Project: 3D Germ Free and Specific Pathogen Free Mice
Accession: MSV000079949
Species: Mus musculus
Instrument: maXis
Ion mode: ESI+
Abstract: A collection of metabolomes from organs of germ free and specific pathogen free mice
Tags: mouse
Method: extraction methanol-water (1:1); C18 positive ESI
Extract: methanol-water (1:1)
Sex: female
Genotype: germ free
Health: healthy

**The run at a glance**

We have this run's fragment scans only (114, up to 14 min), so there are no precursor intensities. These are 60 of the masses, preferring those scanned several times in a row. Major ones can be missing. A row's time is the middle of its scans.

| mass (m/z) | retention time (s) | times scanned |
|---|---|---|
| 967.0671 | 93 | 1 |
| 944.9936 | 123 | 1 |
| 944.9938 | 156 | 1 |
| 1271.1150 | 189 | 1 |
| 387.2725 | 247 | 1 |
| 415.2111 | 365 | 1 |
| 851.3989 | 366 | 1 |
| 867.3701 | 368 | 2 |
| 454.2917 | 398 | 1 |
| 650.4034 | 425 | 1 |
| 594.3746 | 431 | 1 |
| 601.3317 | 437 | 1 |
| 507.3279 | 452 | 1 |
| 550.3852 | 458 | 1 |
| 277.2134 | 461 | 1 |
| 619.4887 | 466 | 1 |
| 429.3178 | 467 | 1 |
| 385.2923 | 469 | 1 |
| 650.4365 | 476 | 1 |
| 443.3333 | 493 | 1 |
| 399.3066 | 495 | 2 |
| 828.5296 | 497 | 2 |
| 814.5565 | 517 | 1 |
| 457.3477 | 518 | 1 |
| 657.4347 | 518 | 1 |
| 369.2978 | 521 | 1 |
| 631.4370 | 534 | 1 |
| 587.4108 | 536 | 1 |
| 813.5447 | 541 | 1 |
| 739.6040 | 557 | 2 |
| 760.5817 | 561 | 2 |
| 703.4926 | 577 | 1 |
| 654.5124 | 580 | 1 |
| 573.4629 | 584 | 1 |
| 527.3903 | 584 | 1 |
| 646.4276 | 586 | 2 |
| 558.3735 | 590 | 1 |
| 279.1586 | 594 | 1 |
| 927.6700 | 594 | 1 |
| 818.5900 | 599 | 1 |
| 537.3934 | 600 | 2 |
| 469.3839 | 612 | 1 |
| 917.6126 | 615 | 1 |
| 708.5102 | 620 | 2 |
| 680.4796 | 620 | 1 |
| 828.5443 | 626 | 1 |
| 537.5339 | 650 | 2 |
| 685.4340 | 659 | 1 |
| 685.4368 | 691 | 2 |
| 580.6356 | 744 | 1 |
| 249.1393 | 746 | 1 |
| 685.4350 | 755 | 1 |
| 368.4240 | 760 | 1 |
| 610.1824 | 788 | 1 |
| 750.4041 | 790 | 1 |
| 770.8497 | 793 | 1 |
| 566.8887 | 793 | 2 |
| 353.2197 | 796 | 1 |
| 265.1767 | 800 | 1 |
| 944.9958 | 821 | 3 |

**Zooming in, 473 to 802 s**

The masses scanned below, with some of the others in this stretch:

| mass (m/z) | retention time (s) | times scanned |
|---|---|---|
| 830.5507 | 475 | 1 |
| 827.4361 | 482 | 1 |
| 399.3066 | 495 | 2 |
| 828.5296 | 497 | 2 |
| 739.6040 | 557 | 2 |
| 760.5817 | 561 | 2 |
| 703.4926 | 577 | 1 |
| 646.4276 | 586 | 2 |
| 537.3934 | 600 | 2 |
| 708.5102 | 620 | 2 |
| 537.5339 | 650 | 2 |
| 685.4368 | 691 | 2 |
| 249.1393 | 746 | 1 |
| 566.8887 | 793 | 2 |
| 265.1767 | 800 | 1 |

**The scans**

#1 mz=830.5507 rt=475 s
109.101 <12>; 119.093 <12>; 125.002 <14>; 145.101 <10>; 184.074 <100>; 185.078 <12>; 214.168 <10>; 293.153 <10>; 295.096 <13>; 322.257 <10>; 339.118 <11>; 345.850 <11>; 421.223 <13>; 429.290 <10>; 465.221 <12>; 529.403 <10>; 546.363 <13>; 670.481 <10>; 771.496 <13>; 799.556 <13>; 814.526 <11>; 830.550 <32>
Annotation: Ion formula probably C44H81NO11P+. Estimated probability 0.80.
Annotated peaks: 830.550 = precursor | 814.526 = C43H77NO11P+ | 670.481 = C37H69NO7P+ | 529.403 = C30H58O5P+ | 421.223 = C23H33O7+ | 184.074 = C5H15NO4P+ | 145.101 = C11H13+ | 109.101 = C8H13+

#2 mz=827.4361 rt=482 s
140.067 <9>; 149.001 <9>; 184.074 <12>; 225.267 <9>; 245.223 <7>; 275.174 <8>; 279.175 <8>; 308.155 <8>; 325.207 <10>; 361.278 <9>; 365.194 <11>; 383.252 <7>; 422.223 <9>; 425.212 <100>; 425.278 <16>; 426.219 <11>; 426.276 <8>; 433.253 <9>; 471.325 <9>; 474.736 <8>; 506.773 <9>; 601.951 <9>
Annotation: Ion formula probably C40H68NaO16+. A better scan would help confirm this. Estimated probability 0.80.
Annotated peaks: 425.212 = C29H29O3+ | 279.175 = C20H23O+

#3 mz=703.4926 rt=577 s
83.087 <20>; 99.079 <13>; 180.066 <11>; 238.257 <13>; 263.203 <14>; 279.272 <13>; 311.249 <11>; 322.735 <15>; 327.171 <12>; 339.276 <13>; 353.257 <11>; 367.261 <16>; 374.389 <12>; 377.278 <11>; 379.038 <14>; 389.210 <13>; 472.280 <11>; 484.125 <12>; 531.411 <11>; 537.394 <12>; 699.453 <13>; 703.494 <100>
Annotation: Ion formula probably C36H72NaO11+. This ion alone may not settle the call.

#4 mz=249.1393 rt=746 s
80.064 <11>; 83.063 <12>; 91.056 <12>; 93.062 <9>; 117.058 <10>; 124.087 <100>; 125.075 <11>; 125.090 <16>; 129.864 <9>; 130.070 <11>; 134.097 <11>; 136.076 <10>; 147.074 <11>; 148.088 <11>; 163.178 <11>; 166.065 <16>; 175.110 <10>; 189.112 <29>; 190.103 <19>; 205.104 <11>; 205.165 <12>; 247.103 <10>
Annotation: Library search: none. Formula: undetermined.

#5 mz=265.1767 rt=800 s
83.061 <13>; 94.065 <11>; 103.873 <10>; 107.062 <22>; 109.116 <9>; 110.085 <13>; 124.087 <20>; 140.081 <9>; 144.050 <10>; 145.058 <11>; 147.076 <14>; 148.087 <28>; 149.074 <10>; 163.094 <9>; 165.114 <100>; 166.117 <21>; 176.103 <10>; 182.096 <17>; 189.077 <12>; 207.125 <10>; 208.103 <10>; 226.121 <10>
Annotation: Ion formula probably C12H21N6O+. This ion alone may not settle the call. Estimated probability 0.77.
Annotated peaks: 207.125 = C10H15N4O+ | 165.114 = C8H13N4+ | 148.087 = C8H10N3+ | 140.081 = C6H10N3O+ | 124.087 = C6H10N3+ | 94.065 = C6H8N+ | 83.061 = C4H7N2+

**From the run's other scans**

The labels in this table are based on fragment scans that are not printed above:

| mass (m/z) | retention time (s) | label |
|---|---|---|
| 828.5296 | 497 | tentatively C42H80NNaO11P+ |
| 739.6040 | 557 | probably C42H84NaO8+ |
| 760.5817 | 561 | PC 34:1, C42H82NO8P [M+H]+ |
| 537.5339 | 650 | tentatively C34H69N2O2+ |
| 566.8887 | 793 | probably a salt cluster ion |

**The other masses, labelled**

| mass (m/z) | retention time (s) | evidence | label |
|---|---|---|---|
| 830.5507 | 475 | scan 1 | tentatively C44H81NO11P+ |
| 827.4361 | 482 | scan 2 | tentatively C40H68NaO16+ |
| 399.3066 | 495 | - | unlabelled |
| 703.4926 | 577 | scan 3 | tentatively C36H72NaO11+ |
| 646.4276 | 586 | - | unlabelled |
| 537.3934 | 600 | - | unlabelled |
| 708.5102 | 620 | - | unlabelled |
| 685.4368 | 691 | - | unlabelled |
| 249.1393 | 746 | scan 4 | unlabelled |
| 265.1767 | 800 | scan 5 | tentatively C12H21N6O+ |